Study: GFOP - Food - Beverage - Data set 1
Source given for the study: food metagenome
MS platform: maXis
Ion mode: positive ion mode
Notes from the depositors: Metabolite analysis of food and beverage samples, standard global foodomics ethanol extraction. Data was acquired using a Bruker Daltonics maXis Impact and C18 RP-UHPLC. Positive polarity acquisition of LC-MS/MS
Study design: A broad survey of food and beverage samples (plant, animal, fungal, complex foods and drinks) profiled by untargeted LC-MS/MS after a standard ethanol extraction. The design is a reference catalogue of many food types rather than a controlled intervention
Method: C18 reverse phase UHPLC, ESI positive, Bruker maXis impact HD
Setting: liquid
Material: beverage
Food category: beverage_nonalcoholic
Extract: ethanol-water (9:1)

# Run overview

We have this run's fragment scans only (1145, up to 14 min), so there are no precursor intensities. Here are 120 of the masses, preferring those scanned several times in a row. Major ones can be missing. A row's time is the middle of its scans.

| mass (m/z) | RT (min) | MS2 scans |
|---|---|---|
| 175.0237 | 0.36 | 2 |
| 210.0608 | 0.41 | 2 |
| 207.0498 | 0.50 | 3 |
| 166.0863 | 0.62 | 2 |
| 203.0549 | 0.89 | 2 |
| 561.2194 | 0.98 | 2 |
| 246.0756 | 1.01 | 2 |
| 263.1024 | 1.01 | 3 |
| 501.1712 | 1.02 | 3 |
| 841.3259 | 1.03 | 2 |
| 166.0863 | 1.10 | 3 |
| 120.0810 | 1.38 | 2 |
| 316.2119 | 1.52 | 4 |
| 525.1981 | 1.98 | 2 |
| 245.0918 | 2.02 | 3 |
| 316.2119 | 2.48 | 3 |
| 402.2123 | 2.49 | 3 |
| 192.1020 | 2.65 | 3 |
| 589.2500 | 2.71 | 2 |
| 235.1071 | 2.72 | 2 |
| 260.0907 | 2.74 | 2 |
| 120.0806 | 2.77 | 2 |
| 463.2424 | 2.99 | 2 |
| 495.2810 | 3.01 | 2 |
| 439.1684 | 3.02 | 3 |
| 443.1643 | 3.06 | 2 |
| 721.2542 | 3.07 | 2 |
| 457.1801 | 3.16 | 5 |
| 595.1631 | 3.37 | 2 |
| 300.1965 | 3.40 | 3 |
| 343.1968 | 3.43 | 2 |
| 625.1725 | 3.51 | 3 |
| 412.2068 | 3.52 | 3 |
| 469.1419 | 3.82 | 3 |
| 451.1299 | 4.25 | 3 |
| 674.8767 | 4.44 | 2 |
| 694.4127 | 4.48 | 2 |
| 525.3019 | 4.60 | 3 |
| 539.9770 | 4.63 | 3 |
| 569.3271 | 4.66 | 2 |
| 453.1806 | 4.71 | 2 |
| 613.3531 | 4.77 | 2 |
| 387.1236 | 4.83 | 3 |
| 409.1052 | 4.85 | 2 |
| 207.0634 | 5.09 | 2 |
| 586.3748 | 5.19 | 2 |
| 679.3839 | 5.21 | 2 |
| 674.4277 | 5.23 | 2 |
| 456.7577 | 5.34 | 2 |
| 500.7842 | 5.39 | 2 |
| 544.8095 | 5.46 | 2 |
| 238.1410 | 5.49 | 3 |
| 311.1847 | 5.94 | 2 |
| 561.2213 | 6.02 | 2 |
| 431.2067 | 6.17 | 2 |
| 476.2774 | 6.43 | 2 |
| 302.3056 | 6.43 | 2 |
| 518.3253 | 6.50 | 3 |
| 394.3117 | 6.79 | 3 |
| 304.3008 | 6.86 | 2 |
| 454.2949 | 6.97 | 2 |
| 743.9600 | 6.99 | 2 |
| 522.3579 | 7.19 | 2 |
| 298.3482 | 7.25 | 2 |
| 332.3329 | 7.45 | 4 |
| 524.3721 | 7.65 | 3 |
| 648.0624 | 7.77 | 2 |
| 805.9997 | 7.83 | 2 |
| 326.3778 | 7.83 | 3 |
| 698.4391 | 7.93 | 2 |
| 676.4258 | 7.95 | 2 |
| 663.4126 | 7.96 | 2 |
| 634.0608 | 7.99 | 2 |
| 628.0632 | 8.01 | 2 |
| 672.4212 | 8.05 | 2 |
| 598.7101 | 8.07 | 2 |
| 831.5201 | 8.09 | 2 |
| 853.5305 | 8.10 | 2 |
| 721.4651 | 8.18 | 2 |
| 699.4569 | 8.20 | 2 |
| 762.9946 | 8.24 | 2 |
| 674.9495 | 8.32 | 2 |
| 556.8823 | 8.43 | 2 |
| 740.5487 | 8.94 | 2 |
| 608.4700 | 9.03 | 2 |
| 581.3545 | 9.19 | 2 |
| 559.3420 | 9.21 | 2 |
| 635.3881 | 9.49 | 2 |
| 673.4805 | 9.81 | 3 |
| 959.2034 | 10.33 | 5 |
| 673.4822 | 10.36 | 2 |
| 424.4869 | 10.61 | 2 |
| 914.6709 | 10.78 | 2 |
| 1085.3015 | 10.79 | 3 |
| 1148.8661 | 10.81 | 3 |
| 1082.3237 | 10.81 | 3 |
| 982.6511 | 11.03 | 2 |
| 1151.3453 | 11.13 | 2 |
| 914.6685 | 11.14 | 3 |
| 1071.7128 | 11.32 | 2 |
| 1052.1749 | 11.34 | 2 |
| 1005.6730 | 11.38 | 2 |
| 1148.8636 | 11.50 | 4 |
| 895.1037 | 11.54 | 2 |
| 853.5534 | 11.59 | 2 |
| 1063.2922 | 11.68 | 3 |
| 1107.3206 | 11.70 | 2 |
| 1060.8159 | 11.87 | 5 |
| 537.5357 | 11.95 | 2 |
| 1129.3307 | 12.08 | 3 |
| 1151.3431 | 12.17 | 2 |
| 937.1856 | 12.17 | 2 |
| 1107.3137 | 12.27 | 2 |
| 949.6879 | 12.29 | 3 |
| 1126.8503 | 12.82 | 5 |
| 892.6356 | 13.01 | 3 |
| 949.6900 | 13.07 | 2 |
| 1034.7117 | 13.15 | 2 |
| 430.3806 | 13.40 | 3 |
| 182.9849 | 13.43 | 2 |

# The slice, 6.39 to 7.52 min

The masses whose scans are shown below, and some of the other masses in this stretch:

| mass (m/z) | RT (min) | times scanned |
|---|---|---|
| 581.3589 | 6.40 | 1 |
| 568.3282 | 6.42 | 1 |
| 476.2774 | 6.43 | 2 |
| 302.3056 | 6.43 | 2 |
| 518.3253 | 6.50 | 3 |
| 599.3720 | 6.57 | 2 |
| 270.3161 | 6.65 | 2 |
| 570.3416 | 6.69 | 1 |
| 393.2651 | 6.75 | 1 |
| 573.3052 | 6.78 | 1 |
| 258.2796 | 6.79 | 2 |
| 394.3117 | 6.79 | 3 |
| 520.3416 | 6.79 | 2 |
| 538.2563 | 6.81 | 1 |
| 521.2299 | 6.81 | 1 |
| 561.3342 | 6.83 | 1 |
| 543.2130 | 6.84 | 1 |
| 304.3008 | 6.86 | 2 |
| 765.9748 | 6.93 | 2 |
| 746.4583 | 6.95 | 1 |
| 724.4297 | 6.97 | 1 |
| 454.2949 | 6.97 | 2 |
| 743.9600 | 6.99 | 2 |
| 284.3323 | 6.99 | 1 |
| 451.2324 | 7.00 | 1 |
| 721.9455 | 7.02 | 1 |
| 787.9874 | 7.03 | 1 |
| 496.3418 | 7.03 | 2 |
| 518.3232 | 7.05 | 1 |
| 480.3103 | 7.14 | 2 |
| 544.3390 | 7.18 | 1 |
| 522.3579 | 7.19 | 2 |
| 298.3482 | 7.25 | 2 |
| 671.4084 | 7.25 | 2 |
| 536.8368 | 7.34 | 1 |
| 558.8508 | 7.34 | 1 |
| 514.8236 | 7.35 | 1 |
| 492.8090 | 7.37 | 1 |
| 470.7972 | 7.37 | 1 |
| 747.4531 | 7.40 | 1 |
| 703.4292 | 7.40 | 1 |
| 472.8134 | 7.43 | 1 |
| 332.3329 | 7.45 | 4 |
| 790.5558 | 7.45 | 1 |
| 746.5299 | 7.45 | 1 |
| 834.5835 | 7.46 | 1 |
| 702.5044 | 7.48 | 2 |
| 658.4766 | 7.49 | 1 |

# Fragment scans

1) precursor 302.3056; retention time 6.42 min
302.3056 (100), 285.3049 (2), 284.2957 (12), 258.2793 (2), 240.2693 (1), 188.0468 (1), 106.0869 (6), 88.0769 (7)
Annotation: Ion formula C18H40NO2+; adduct and structure open. Estimated probability 1.00.
Assigned peaks:
  302.3056 = precursor
  284.2957 = C18H38NO+ (H2O lost)
  258.2793 = C16H36NO+ (C2H4O lost)
  240.2693 = C16H34N+ (C2H6O2 lost)

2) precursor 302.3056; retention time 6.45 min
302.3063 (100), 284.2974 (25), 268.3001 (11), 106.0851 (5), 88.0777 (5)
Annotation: Likely formula C18H39NO2 ([M+H]+, ion C18H40NO2+). Estimated probability 0.87.
Assigned peaks:
  302.3063 = precursor
  284.2974 = C18H38NO+ (H2O lost)
  106.0851 = C4H12NO2+ (C14H28 lost)
Chance of each structure for C18H39NO2 [M+H]+:
  2,2'-(Tetradecylimino)diethanol, CCCCCCCCCCCCCCN(CCO)CCO (35%)
  something else (65%)

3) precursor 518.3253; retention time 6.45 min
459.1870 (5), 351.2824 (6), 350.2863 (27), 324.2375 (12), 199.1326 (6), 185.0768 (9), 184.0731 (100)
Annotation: Tentative composition C26H49NO7P+. Estimated probability 0.59.
Assigned peaks:
  199.1326 = C11H19O3+
  184.0731 = C5H15NO4P+

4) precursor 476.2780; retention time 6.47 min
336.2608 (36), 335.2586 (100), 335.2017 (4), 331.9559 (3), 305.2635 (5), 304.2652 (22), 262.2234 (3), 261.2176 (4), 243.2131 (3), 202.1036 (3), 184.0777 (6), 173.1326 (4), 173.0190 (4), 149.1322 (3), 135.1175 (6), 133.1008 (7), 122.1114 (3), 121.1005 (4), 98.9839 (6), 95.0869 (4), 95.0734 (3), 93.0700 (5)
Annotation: Ion formula C23H43NO7P+; adduct and structure open. Estimated probability 1.00. Class: Glycerophospholipids.
Assigned peaks:
  335.2586 = C21H35O3+ (C2H8NO4P lost)
  335.2017 = C16H32O5P+ (C7H11NO2 lost)
  304.2652 = C20H34NO+ (C3H9O6P lost)
  184.0777 = C12H10NO+
  173.1326 = C13H17+
  135.1175 = C10H15+
  121.1005 = C9H13+
  98.9839 = H4O4P+
  95.0869 = C7H11+
  93.0700 = C7H9+

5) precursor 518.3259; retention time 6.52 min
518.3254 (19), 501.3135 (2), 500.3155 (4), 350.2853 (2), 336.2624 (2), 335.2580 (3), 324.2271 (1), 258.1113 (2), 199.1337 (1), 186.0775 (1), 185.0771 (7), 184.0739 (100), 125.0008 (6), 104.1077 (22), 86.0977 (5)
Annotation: Likely formula C26H48NO7P ([M+H]+, ion C26H49NO7P+). Estimated probability 0.89.
Assigned peaks:
  518.3254 = precursor
  500.3155 = C26H47NO6P+ (H2O lost)
  125.0008 = C2H6O4P+
  104.1077 = C5H14NO+
  86.0977 = C5H12N+

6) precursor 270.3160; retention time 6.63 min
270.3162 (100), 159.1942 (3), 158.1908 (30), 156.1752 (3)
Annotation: Likely Dimethyldioctylammonium, CCCCCCCC[N+](C)(C)CCCCCCCC (C18H40N, [M]+). Estimated probability 0.83. Class: Organonitrogen compounds.
Assigned peaks:
  270.3162 = precursor
  158.1908 = C10H24N+ (C8H16 lost)
  156.1752 = C10H22N+ (C8H18 lost)
Chance of each structure for C18H40N [M]+:
  Dimethyldioctylammonium, CCCCCCCC[N+](C)(C)CCCCCCCC (83%)
  something else (17%)

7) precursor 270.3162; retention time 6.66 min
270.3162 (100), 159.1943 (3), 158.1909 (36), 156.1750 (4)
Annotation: Likely Dimethyldioctylammonium, CCCCCCCC[N+](C)(C)CCCCCCCC (C18H40N, [M]+). Estimated probability 0.83. Class: Organonitrogen compounds.
Assigned peaks:
  270.3162 = precursor
  158.1909 = C10H24N+ (C8H16 lost)
  156.1750 = C10H22N+ (C8H18 lost)
Chance of each structure for C18H40N [M]+:
  Dimethyldioctylammonium, CCCCCCCC[N+](C)(C)CCCCCCCC (83%)
  something else (17%)

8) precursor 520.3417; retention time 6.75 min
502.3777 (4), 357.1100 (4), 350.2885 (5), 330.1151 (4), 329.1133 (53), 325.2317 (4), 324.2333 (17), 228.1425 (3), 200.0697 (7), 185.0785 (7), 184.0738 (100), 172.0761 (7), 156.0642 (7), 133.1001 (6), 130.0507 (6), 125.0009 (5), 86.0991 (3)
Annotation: Probably LPC 18:2, C26H50NO7P, as [M+H]+. Estimated probability 0.73.
Assigned peaks:
  324.2333 = C15H35NO4P+ (C11H16O3 lost)
  172.0761 = C11H10NO+
  156.0642 = C7H10NO3+
  130.0507 = C5H8NO3+
  125.0009 = C2H6O4P+

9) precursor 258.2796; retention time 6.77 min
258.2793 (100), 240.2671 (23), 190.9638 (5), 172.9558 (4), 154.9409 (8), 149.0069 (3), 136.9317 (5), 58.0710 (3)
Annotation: Likely formula C16H35NO ([M+H]+, ion C16H36NO+).

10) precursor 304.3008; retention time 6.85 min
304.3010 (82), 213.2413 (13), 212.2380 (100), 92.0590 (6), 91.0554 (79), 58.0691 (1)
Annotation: [M]+ of C21H38N: Benzododecinium, CCCCCCCCCCCC[N+](C)(C)Cc1ccccc1, or an isomer much like it. Estimated probability 0.96.
Assigned peaks:
  304.3010 = precursor
  212.2380 = C14H30N+ (C7H8 lost)
  91.0554 = C7H7+

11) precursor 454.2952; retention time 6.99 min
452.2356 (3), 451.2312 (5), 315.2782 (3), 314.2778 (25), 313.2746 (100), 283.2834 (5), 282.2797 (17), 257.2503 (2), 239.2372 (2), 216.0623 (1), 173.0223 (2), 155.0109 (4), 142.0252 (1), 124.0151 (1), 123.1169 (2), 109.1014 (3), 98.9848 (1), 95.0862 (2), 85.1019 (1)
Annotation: Probably LPE 16:0, C21H44NO7P, as [M+H]+. Estimated probability 0.84.
Assigned peaks:
  313.2746 = C19H37O3+ (C2H8NO4P lost)
  282.2797 = C18H36NO+ (C3H9O6P lost)

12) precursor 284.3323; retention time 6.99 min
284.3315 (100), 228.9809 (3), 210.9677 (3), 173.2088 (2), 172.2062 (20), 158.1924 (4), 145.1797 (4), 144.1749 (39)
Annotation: Ion formula C19H42N+; adduct and structure open. Estimated probability 1.00. Class: Organonitrogen compounds.
Assigned peaks:
  284.3315 = precursor
  172.2062 = C11H26N+ (C8H16 lost)
  158.1924 = C10H24N+ (C9H18 lost)
  144.1749 = C9H22N+ (C10H20 lost)

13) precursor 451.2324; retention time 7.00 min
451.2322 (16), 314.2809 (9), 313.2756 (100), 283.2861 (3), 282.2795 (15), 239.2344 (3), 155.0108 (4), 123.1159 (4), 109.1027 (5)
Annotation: Ion formula C22H36NaO8+; adduct and structure open. Another ion of the same compound would help confirm this. Some main peaks are unassigned, so the spectrum may be mixed.

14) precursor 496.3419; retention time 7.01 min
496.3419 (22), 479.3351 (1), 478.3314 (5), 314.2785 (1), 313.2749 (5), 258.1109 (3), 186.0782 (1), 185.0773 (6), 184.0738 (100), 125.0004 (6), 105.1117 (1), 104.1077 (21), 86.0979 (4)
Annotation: Ion formula C24H51NO7P+; adduct and structure open. Estimated probability 0.99. Class: Glycerophospholipids.
Assigned peaks:
  496.3419 = precursor
  478.3314 = C24H49NO6P+ (H2O lost)
  313.2749 = C19H37O3+ (C5H14NO4P lost)
  125.0004 = C2H6O4P+
  104.1077 = C5H14NO+

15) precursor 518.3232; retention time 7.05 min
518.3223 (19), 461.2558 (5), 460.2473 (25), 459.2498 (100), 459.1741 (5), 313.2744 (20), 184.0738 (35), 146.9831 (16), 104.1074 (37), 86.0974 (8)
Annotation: Lipid LPC 16:0 (C24H50NO7P, [M+Na]+); chains and positions are not fixed. Estimated probability 0.96.
Assigned peaks:
  518.3223 = precursor
  460.2473 = C20H40NNaO7P+ (C4H10 lost)
  459.2498 = C21H41NaO7P+ (C3H9N lost)
  313.2744 = C19H37O3+
  104.1074 = C5H14NO+
  86.0974 = C5H12N+

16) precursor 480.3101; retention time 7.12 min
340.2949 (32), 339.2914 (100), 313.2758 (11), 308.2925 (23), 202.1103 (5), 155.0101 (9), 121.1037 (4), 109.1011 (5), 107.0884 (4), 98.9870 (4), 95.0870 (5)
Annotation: Likely formula C23H46NO7P ([M+H]+, ion C23H47NO7P+). Estimated probability 0.94. Class: Glycerophospholipids.
Assigned peaks:
  339.2914 = C21H39O3+ (C2H8NO4P lost)
  313.2758 = C19H37O3+ (C4H10NO4P lost)
  308.2925 = C20H38NO+ (C3H9O6P lost)
  155.0101 = C3H8O5P+
  109.1011 = C8H13+
  95.0870 = C7H11+

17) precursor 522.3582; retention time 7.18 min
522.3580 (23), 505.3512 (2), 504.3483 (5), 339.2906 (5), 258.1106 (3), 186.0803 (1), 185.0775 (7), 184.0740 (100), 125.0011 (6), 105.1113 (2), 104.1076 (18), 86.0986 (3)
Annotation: Ion formula C26H53NO7P+; adduct and structure open. Estimated probability 1.00.
Assigned peaks:
  522.3580 = precursor
  504.3483 = C26H51NO6P+ (H2O lost)
  339.2906 = C21H39O3+ (C5H14NO4P lost)
  125.0011 = C2H6O4P+
  104.1076 = C5H14NO+

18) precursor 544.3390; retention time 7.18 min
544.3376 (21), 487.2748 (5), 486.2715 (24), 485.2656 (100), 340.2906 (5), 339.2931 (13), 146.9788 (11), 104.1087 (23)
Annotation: A weak lead: LPC 18:1, C26H52NO7P, [M+Na]+. Estimated probability 0.59.
Assigned peaks:
  544.3376 = precursor
  485.2656 = C23H43NaO7P+ (C3H9N lost)
  104.1087 = C5H14NO+

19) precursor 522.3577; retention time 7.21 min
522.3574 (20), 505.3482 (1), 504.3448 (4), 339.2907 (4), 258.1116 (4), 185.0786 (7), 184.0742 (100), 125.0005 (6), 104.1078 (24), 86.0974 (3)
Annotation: Appears at about the same time as scan 18, and together they fit one molecule, C26H52NO7P, as [M+Na]+ there and [M+H]+ here. So this ion is probably C26H53NO7P+.
Assigned peaks:
  522.3574 = precursor
  504.3448 = C26H51NO6P+ (H2O lost)
  339.2907 = C21H39O3+ (C5H14NO4P lost)
  125.0005 = C2H6O4P+
  104.1078 = C5H14NO+

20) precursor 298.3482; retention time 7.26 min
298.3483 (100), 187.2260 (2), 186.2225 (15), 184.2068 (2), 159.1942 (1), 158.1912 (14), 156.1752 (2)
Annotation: Ion formula C20H44N+; adduct and structure open. Estimated probability 1.00. Class: Organonitrogen compounds.
Assigned peaks:
  298.3483 = precursor
  186.2225 = C12H28N+ (C8H16 lost)
  184.2068 = C12H26N+ (C8H18 lost)
  158.1912 = C10H24N+ (C10H20 lost)
  156.1752 = C10H22N+ (C10H22 lost)

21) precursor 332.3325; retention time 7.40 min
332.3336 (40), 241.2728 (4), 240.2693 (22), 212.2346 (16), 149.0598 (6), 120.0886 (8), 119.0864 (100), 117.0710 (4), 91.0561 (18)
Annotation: Tentative composition C23H42N+. Estimated probability 0.73.
Assigned peaks:
  332.3336 = precursor
  240.2693 = C16H34N+ (C7H8 lost)
  119.0864 = C9H11+
  91.0561 = C7H7+

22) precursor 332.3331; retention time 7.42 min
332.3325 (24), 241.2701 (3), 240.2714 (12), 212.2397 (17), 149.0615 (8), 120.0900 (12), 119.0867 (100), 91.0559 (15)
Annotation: Tentative composition C23H42N+. Estimated probability 0.73.
Assigned peaks:
  332.3325 = precursor
  240.2714 = C16H34N+ (C7H8 lost)
  212.2397 = C14H30N+ (C9H12 lost)
  119.0867 = C9H11+
  91.0559 = C7H7+

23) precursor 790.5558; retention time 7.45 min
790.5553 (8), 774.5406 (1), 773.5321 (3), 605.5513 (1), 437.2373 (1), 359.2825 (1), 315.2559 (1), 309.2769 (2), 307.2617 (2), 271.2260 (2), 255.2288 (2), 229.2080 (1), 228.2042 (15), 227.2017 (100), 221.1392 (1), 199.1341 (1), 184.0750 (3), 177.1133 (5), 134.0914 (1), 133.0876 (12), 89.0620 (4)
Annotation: Likely CCCCCCCCCCCC(=O)OCCOCCOCCOCCOCCOCCOCCOCCOCCOCCOCCOCCOCCO or a close isomer (C38H76O15, [M+NH4]+). Estimated probability 0.73. Class: Fatty Acyls.
Assigned peaks:
  790.5553 = precursor
  227.2017 = C14H27O2+

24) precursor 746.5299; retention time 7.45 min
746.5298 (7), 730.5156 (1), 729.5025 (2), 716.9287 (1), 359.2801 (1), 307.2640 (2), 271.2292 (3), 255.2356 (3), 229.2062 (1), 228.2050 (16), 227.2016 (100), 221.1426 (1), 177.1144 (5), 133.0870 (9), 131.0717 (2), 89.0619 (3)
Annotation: Tentative composition C36H76NO14+. A better scan would help confirm this. Estimated probability 0.58.
Assigned peaks:
  746.5298 = precursor
  227.2016 = C14H27O2+
Chance of each structure for C36H72O14 [M+NH4]+:
  CCCCCCCCCCCC(=O)OCCOCCOCCOCCOCCOCCOCCOCCOCCOCCOCCOCCO (38%)
  something else (62%)

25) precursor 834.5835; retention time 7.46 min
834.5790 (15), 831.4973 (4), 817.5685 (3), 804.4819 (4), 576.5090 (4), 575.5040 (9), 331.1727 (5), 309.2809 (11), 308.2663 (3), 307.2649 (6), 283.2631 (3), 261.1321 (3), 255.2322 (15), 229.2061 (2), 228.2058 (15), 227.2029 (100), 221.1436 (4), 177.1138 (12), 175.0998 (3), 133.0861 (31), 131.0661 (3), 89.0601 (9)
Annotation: Likely CCCCCCCCCCCC(=O)OCCOCCOCCOCCOCCOCCOCCOCCOCCOCCOCCOCCOCCOCCO or a close isomer (C40H80O16, [M+NH4]+). Estimated probability 0.72. Class: Fatty Acyls.
Assigned peaks:
  834.5790 = precursor
  575.5040 = C37H67O4+
  309.2809 = C20H37O2+
  307.2649 = C20H35O2+
  255.2322 = C16H31O2+
  227.2029 = C14H27O2+
  89.0601 = C4H9O2+

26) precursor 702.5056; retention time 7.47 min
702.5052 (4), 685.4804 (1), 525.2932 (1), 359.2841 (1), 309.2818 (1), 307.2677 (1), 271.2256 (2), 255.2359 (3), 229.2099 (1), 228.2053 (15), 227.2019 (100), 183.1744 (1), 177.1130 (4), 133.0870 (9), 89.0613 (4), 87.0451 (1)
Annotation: Likely CCCCCCCCCCCC(=O)OCCOCCOCCOCCOCCOCCOCCOCCOCCOCCOCCO or a close isomer (C34H68O13, [M+NH4]+). Estimated probability 0.76. Class: Fatty Acyls.
Assigned peaks:
  702.5052 = precursor
  227.2019 = C14H27O2+
  89.0613 = C4H9O2+

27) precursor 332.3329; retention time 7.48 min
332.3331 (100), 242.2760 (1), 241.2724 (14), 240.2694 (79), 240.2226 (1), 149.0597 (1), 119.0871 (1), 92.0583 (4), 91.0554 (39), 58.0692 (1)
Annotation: Likely formula C23H42N ([M]+, ion C23H42N+). A better scan would help confirm this. Estimated probability 0.72.
Assigned peaks:
  332.3331 = precursor
  240.2694 = C16H34N+ (C7H8 lost)
  91.0554 = C7H7+
Chance of each structure for C23H42N [M]+:
  dodecyl-[(4-ethylphenyl)methyl]-dimethylazanium, CCCCCCCCCCCC[N+](C)(C)Cc1ccc(CC)cc1 (47%)
  something else (53%)

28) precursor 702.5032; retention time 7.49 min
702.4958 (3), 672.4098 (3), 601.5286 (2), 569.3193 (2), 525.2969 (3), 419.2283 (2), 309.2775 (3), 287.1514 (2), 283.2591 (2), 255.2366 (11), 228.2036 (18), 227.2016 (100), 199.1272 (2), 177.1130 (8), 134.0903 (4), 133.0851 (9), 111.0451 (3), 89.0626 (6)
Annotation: Likely CCCCCCCCCCCC(=O)OCCOCCOCCOCCOCCOCCOCCOCCOCCOCCOCCO or a close isomer (C34H68O13, [M+NH4]+). Estimated probability 0.73. Class: Fatty Acyls.
Assigned peaks:
  702.4958 = precursor
  227.2016 = C14H27O2+

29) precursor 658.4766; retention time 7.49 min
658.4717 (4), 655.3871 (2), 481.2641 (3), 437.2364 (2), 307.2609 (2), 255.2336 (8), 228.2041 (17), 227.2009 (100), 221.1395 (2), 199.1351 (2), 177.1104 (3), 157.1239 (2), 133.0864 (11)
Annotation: Likely CCCCCCCCCCCC(=O)OCCOCCOCCOCCOCCOCCOCCOCCOCCOCCO or a close isomer (C32H64O12, [M+NH4]+). Estimated probability 0.73. Class: Fatty Acyls.
Assigned peaks:
  658.4717 = precursor
  255.2336 = C16H31O2+
  227.2009 = C14H27O2+

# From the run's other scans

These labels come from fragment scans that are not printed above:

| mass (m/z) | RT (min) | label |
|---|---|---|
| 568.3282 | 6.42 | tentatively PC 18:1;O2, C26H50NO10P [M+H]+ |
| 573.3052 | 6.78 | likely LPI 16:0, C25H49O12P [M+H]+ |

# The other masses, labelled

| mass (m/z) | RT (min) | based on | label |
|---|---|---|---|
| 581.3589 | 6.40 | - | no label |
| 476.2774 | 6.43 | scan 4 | C23H43NO7P+ |
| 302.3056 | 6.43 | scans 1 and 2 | probably C18H39NO2 [M+H]+ |
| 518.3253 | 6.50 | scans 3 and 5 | probably C26H48NO7P [M+H]+ |
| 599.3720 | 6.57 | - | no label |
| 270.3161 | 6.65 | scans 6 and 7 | likely Dimethyldioctylammonium, C18H40N [M]+, usually a lab contaminant |
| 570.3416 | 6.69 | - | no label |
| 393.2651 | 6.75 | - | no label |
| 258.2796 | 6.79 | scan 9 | probably C16H35NO [M+H]+ |
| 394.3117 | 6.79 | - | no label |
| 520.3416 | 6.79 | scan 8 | likely LPC 18:2, C26H50NO7P [M+H]+ |
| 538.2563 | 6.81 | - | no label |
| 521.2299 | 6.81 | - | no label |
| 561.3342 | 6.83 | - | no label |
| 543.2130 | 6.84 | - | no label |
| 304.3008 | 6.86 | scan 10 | Benzododecinium or an isomer, C21H38N [M]+, usually a lab contaminant |
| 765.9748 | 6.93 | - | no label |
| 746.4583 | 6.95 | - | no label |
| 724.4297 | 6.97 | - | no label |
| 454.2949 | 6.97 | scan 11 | likely LPE 16:0, C21H44NO7P [M+H]+ |
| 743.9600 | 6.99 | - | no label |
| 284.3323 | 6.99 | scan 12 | C19H42N+ |
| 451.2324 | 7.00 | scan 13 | probably C22H36NaO8+ (the spectrum may be mixed) |
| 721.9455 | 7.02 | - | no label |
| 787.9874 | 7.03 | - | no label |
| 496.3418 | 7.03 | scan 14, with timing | probably [M+H]+ of the molecule that gives 518.3232 (LPC 16:0) |
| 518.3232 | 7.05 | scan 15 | LPC 16:0, C24H50NO7P [M+Na]+ |
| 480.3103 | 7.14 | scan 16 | probably C23H46NO7P [M+H]+ |
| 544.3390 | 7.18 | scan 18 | tentatively LPC 18:1, C26H52NO7P [M+Na]+ |
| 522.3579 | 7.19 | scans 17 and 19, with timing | probably [M+H]+ of the molecule that gives 544.3390 (tentatively LPC 18:1) |
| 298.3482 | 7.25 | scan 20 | C20H44N+ |
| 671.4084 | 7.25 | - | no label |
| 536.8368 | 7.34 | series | likely an ethoxylated polymer, in a series with steps of C2H4O |
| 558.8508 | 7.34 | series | likely an ethoxylated polymer, in a series with steps of C2H4O |
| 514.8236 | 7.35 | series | likely an ethoxylated polymer, in a series with steps of C2H4O |
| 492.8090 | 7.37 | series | likely an ethoxylated polymer, in a series with steps of C2H4O |
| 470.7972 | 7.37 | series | likely an ethoxylated polymer, in a series with steps of C2H4O |
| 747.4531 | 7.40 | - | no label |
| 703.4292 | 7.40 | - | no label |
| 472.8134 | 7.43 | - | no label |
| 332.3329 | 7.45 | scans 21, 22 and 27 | probably C23H42N [M]+ |
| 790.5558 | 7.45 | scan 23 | likely CCCCCCCCCCCC(=O)OCCOCCOCCOCCOCCOCCOCCOCCOCCOCCOCCOCCOCCO or an isomer, C38H76O15 [M+NH4]+, usually a lab contaminant |
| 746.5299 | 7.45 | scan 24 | tentatively C36H76NO14+ |
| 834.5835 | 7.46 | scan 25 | likely CCCCCCCCCCCC(=O)OCCOCCOCCOCCOCCOCCOCCOCCOCCOCCOCCOCCOCCOCCO or an isomer, C40H80O16 [M+NH4]+, usually a lab contaminant |
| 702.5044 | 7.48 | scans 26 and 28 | likely CCCCCCCCCCCC(=O)OCCOCCOCCOCCOCCOCCOCCOCCOCCOCCOCCO or an isomer, C34H68O13 [M+NH4]+, usually a lab contaminant |
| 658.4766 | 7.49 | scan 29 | likely CCCCCCCCCCCC(=O)OCCOCCOCCOCCOCCOCCOCCOCCOCCOCCO or an isomer, C32H64O12 [M+NH4]+, usually a lab contaminant |

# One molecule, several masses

- At 7.05 min, 2 masses probably come from one molecule, LPC 16:0 (C24H50NO7P): 518.3232 [M+Na]+ and 496.3418 [M+H]+.
- At 7.18 min, 2 masses probably come from one molecule, tentatively LPC 18:1 (C26H52NO7P): 544.3390 [M+Na]+ and 522.3579 [M+H]+.